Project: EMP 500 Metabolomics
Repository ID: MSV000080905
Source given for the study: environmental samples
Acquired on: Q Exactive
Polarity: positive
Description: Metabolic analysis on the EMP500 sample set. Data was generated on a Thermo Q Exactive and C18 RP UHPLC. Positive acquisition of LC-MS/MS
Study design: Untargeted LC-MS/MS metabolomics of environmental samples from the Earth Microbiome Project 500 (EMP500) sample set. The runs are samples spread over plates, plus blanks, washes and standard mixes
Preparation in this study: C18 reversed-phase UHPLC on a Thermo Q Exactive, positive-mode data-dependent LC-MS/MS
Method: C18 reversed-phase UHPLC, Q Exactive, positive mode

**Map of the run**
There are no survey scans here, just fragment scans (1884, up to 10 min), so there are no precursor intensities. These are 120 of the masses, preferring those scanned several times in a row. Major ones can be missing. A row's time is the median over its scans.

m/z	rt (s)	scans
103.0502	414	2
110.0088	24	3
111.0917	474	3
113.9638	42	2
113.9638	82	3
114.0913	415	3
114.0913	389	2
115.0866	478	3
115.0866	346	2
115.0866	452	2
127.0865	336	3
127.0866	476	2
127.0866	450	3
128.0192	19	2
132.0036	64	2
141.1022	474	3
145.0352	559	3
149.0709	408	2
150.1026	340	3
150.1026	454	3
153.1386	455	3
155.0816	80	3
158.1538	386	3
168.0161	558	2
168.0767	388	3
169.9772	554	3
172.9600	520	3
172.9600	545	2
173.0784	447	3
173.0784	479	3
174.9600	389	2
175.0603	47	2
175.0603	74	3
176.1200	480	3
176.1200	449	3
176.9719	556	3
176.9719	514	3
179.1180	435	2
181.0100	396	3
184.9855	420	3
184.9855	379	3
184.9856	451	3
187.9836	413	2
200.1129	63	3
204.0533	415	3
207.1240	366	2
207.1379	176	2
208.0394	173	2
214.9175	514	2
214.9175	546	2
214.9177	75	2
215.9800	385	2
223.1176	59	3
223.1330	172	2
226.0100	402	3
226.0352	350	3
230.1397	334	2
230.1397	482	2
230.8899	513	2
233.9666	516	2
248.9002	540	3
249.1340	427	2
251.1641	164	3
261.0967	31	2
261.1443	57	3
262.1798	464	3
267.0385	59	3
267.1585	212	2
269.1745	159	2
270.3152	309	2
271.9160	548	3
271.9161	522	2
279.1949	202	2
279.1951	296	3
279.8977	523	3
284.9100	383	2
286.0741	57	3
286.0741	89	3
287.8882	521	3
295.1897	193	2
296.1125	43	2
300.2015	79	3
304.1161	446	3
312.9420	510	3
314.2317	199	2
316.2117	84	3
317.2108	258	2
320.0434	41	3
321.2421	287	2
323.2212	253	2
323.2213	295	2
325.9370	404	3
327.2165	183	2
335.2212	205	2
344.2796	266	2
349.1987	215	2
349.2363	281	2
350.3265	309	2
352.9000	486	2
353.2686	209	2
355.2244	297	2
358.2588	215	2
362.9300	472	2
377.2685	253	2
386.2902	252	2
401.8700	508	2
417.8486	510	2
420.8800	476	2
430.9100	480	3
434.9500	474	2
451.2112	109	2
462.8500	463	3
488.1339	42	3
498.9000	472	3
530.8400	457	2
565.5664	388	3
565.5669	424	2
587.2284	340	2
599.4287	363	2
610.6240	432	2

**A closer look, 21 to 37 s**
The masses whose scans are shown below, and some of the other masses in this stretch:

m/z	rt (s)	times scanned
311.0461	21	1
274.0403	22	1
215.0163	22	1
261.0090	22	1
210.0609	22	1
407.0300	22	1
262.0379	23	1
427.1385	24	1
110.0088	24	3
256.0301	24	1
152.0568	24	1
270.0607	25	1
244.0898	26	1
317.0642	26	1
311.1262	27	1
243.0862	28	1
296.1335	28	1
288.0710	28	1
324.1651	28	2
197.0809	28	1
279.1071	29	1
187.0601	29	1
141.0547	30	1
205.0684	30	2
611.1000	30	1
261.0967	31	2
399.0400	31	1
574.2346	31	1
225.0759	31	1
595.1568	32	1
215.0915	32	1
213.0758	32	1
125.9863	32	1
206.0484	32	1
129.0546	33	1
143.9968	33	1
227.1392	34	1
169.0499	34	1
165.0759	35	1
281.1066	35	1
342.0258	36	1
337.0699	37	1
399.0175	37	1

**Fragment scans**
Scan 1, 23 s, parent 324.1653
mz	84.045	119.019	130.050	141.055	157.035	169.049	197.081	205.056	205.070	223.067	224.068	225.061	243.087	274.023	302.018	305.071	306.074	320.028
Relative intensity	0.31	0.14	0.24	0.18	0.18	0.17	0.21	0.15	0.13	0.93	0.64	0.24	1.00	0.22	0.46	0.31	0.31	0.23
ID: Low-mass fragments fit 130.050 C5H8NO3+, 84.045 C4H6NO+. Possible markers: 84.045 (glutamate or glutamine fragment).

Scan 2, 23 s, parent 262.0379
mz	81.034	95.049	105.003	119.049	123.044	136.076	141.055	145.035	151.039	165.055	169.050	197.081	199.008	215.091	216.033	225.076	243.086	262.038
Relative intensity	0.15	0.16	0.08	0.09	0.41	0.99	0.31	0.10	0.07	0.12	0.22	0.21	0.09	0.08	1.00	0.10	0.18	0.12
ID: Precursor loses CH2O2 to 216.033. Tentative composition C9H12NO6S+. The call may need more than this one scan. (p = 0.56).
Structure candidates for C9H11NO6S [M+H]+, most likely first: tyrosine O-sulfate, NC(Cc1ccc(OS(=O)(=O)O)cc1)C(=O)O (38%); something else (62%)

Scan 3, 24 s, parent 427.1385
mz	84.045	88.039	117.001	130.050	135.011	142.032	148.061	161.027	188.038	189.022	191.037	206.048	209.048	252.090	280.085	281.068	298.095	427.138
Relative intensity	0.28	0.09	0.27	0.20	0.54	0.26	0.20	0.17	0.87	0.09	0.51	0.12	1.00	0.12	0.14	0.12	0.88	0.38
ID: Precursor loses C5H7NO3 to 298.095. Low-mass fragments fit 130.050 C5H8NO3+, 88.039 C3H6NO2+, 84.045 C4H6NO+. Possible markers: 84.045 (glutamate or glutamine fragment). Ranked ion formulas (unconfirmed): C15H27N2O10S+, score 0.44.

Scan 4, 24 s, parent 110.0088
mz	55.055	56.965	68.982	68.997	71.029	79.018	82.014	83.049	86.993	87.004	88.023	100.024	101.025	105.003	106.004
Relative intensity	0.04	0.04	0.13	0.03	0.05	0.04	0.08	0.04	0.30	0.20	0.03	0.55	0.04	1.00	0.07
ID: Likely magnesium adduct ion: MgC3H4NO2+. (p = 0.88)

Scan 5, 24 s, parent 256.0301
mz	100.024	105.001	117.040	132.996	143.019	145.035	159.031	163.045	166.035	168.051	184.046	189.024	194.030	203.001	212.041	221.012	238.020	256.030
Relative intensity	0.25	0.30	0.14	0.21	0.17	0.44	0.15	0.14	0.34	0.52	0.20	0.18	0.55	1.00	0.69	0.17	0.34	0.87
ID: Precursor loses H2O to 238.020, CO2 to 212.041.

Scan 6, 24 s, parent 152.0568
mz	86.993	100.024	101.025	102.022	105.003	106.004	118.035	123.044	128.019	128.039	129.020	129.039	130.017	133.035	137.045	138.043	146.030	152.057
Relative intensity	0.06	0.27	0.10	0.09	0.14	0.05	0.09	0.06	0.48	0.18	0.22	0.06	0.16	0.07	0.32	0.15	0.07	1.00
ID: Tentative composition C5H6N5O+.

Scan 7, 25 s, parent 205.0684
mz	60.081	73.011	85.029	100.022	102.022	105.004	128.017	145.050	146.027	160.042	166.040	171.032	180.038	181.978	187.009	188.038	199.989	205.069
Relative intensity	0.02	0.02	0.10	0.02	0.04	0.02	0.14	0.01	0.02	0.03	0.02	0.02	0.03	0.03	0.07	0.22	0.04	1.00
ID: Ion formula C6H14NaO6+; adduct and structure open. This scan alone may not settle the call.

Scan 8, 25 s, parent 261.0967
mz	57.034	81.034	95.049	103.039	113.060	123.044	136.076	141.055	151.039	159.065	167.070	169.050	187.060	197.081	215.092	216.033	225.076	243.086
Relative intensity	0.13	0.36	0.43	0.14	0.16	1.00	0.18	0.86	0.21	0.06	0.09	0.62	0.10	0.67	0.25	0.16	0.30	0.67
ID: Ion formula C11H17O7+; adduct and structure open. (p = 1.00)

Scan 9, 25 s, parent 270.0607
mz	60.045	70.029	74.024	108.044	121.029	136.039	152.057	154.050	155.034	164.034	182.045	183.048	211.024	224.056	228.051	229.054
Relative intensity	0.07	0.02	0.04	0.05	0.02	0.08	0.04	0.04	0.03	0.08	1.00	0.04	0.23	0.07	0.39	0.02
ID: C11H12NO7+; most likely C11H11NO7 as [M+H]+. No structure assigned. (p = 0.97).
Structure candidates for C11H11NO7 [M+H]+, most likely first: CC(=O)NC(Cc1cc(C(=O)O)oc(=O)c1)C(=O)O (in silico) (15%); something else (85%)

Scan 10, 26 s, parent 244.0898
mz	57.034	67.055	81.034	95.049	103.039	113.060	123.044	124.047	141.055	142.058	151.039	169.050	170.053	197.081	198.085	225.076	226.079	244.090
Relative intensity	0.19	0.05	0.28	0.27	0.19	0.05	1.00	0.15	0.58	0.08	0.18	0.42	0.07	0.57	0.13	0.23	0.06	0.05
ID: Low-mass fragments fit 103.039 C4H7O3+, 57.034 C3H5O+.

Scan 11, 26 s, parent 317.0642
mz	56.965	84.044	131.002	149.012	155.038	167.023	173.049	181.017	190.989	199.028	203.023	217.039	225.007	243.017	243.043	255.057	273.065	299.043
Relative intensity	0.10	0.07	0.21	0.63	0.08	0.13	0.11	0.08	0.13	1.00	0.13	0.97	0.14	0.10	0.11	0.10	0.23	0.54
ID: Low-mass fragments fit 84.044 C4H6NO+.

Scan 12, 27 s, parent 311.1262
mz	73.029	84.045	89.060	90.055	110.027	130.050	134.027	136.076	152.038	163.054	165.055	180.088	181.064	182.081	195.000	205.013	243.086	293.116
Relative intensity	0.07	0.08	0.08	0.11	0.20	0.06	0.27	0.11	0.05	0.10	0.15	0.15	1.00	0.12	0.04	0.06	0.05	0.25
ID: Precursor loses H2O to 293.116. C11H23N2O6S+; most likely C11H22N2O6S as [M+H]+. No structure assigned. (p = 0.86).
Structure candidates for C11H22N2O6S [M+H]+, most likely first: CC(C)(CO)C(O)C(=O)NCCC(=O)NCCS(=O)O (in silico) (22%); something else (78%)

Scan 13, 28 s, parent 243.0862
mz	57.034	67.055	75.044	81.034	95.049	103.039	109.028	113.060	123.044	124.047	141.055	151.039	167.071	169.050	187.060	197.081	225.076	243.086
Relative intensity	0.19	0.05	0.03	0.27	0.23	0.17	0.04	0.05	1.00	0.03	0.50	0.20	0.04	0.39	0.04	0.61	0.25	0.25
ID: Ion formula C11H15O6+; adduct and structure open. (p = 0.99)

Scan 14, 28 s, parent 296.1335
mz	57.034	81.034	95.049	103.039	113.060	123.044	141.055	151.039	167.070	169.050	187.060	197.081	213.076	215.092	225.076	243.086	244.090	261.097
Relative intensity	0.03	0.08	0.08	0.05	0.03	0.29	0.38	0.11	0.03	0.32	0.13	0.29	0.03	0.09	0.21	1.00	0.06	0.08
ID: Tentatively the lipid MG 8:2;O4 (C11H18O8, [M+NH4]+). (p = 0.56)

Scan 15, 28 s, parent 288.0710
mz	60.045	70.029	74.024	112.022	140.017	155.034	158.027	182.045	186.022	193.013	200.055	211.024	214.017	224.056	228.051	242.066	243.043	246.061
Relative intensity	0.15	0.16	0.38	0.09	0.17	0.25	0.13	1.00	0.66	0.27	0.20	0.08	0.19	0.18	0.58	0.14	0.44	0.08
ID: Ion formula C11H14NO8+; adduct and structure open. (p = 0.94) Likely class: Carboxylic acids and derivatives.

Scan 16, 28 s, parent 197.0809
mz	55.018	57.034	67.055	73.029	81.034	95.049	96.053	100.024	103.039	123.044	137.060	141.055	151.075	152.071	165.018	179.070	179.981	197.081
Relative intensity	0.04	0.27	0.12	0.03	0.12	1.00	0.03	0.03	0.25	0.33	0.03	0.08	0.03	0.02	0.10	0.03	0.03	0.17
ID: Ion formula C10H13O4+; adduct and structure open. (p = 1.00)

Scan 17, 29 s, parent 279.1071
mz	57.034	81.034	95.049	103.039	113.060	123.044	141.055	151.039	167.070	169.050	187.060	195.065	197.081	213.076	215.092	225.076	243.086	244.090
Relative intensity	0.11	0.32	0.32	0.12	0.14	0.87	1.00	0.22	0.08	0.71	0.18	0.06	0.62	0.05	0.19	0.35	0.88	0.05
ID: Comes out with scan 14, and the two masses fit one molecule, C11H18O8, as [M+NH4]+ there and [M+H]+ here. So this ion is probably C11H19O8+.

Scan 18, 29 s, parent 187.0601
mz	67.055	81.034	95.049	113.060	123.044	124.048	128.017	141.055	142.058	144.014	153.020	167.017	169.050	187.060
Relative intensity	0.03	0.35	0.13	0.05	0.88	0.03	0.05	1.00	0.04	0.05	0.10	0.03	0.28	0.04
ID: Ion formula C8H11O5+; adduct and structure open. (p = 1.00)

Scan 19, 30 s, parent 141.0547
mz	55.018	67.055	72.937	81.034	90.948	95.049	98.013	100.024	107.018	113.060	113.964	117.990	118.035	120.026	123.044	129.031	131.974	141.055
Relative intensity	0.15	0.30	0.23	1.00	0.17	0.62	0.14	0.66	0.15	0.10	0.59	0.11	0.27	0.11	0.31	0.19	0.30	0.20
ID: Precursor loses H2O to 123.044, CH2O2 to 95.049, C2H4O2 to 81.034, C2H2O3 to 67.055. Ion formula C7H9O3+; adduct and structure open. Much of the strong signal is not assigned to this ion.

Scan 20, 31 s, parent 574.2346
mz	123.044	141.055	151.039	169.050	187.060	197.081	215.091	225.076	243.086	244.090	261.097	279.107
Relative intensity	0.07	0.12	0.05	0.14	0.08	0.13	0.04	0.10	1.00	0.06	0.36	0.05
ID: Appears at about the same time as scan 14, and the two masses fit one molecule, C11H18O8, as [M+NH4]+ there and [2M+NH4]+ here. The ion is then C22H40NO16+.

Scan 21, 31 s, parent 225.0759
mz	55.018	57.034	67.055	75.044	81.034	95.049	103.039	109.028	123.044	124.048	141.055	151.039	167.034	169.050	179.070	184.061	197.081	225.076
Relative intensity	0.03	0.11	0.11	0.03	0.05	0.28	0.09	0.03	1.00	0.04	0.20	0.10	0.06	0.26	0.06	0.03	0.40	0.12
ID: Ion formula C11H13O5+; adduct and structure open. (p = 0.99)

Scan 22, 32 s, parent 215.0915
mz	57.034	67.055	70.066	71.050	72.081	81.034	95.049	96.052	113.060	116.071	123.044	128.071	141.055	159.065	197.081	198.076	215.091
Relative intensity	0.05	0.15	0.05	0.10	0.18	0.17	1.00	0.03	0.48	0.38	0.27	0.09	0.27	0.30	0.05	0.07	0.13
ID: Tentative composition C10H15O5+. (p = 0.86)

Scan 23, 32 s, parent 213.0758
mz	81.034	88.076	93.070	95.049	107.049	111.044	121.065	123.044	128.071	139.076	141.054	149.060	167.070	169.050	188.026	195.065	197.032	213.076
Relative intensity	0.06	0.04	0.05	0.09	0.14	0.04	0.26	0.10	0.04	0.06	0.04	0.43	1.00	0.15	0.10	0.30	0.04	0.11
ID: C10H13O5+; most likely C10H12O5 as [M+H]+. No structure assigned. (p = 0.85)

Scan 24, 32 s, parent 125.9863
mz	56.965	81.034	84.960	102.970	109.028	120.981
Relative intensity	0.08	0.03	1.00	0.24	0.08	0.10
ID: Likely calcium adduct ion: CaC3H4NO2+. (p = 0.65)

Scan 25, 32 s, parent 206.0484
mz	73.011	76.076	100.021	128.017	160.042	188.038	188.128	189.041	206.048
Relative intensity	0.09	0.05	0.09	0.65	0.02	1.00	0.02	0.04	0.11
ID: Tentative composition C7H12NO4S+. (p = 0.79)

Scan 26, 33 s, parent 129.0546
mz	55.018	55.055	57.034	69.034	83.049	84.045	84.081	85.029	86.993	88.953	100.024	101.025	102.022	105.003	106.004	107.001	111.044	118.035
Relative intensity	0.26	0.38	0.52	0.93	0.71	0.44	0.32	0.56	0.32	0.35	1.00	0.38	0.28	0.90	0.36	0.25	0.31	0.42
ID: Precursor loses H2O to 111.044, CH2O2 to 83.049, C2H4O2 to 69.034, C2H2O3 to 55.055. Low-mass fragments fit 85.029 C4H5O2+, 84.045 C4H6NO+, 69.034 C4H5O+, 57.034 C3H5O+, 55.055 C4H7+. Possible markers: 84.045 (glutamate or glutamine fragment).

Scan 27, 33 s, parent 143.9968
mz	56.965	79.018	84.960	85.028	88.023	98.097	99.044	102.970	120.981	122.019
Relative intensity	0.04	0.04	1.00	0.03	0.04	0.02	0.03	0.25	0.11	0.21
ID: Likely inorganic or metal-containing ion. (p = 0.80)

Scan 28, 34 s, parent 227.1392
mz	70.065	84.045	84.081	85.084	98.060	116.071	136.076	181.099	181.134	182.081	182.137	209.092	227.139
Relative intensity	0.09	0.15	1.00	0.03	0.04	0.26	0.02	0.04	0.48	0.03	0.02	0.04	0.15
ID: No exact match. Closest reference: gamma-L-Glutamyl-L-pipecolic acid, NC(CCC(=O)N1CCCCC1C(=O)O)C(=O)O ([M+H]+ 259.1288), shifted by -31.9898 (-O2). So [M+H]+ of C11H18N2O3. Treat the relationship as a lead only.

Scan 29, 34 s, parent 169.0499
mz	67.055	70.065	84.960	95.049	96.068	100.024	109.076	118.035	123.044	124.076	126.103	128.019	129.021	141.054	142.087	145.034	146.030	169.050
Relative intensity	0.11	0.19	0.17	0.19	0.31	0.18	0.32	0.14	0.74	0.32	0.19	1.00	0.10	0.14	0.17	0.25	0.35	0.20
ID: Precursor loses CO to 141.054, CH2O2 to 123.044, C2H2O3 to 95.049. Low-mass fragments fit 67.055 C5H7+.

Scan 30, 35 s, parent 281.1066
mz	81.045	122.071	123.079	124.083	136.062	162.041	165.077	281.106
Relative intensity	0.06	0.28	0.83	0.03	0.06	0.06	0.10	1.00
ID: [M+H]+ of C12H16N4O2S; best candidate, uncertain: Cc1ncc(Cn2c(C)c(CCO)sc2=O)c(N)n1. (p = 0.66).
Structure candidates for C12H16N4O2S [M+H]+, most likely first: Cc1ncc(Cn2c(C)c(CCO)sc2=O)c(N)n1 (66%); something else (34%)

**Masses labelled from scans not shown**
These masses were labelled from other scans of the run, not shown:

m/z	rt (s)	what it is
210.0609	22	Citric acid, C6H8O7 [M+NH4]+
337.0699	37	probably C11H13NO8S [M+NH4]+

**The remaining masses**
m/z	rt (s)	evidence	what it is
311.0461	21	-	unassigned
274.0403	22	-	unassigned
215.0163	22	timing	probably [M+Na]+ of the molecule that gives 210.0609 (Citric acid)
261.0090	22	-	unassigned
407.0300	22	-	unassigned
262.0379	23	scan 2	tentatively C9H12NO6S+
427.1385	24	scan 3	unassigned
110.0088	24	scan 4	probably a magnesium adduct ion
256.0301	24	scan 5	unassigned
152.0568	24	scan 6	tentatively C5H6N5O+
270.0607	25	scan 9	probably C11H11NO7 [M+H]+
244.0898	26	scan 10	unassigned
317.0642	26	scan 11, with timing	probably [M+K]+ of the molecule that gives 296.1335 (tentatively MG 8:2;O4)
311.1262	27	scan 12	probably C11H22N2O6S [M+H]+
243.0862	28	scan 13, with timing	probably [M+H-2H2O]+ of the molecule that gives 296.1335 (tentatively MG 8:2;O4)
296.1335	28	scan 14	tentatively MG 8:2;O4, C11H18O8 [M+NH4]+
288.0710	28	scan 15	C11H14NO8+
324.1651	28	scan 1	unassigned
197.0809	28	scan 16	C10H13O4+
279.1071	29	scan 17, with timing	probably [M+H]+ of the molecule that gives 296.1335 (tentatively MG 8:2;O4)
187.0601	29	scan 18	C8H11O5+
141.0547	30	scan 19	probably C7H9O3+ (the spectrum may be mixed)
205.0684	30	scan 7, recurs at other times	probably C6H14NaO6+ (perhaps background, or a peak's tail)
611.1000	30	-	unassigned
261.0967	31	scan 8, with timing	probably [M+H-H2O]+ of the molecule that gives 296.1335 (tentatively MG 8:2;O4)
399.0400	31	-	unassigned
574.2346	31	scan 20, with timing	probably [2M+NH4]+ of the molecule that gives 296.1335 (tentatively MG 8:2;O4)
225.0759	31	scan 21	C11H13O5+
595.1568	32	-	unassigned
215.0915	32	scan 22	tentatively C10H15O5+
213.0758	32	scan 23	probably C10H12O5 [M+H]+
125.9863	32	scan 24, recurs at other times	probably a calcium adduct ion (perhaps background, or a peak's tail)
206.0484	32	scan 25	tentatively C7H12NO4S+
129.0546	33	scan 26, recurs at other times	unassigned (perhaps background, or a peak's tail)
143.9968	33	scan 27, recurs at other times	probably an inorganic or metal-containing ion (perhaps background, or a peak's tail)
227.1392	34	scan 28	probably C11H18N2O3 [M+H]+
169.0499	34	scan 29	unassigned
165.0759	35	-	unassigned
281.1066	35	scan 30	tentatively Cc1ncc(Cn2c(C)c(CCO)sc2=O)c(N)n1, C12H16N4O2S [M+H]+
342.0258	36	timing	probably [M+Na]+ of the molecule that gives 337.0699 (C11H13NO8S)
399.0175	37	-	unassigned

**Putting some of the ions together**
- At 22 s, 2 masses probably come from one molecule, Citric acid (C6H8O7): 210.0609 [M+NH4]+ and 215.0163 [M+Na]+.
- At 28 s, 6 masses probably come from one molecule, tentatively MG 8:2;O4 (C11H18O8): 296.1335 [M+NH4]+, 279.1071 [M+H]+, 317.0642 [M+K]+, 261.0967 [M+H-H2O]+, 243.0862 [M+H-2H2O]+ and 574.2346 [2M+NH4]+.
- At 37 s, 2 masses probably come from one molecule, C11H13NO8S: 337.0699 [M+NH4]+ and 342.0258 [M+Na]+.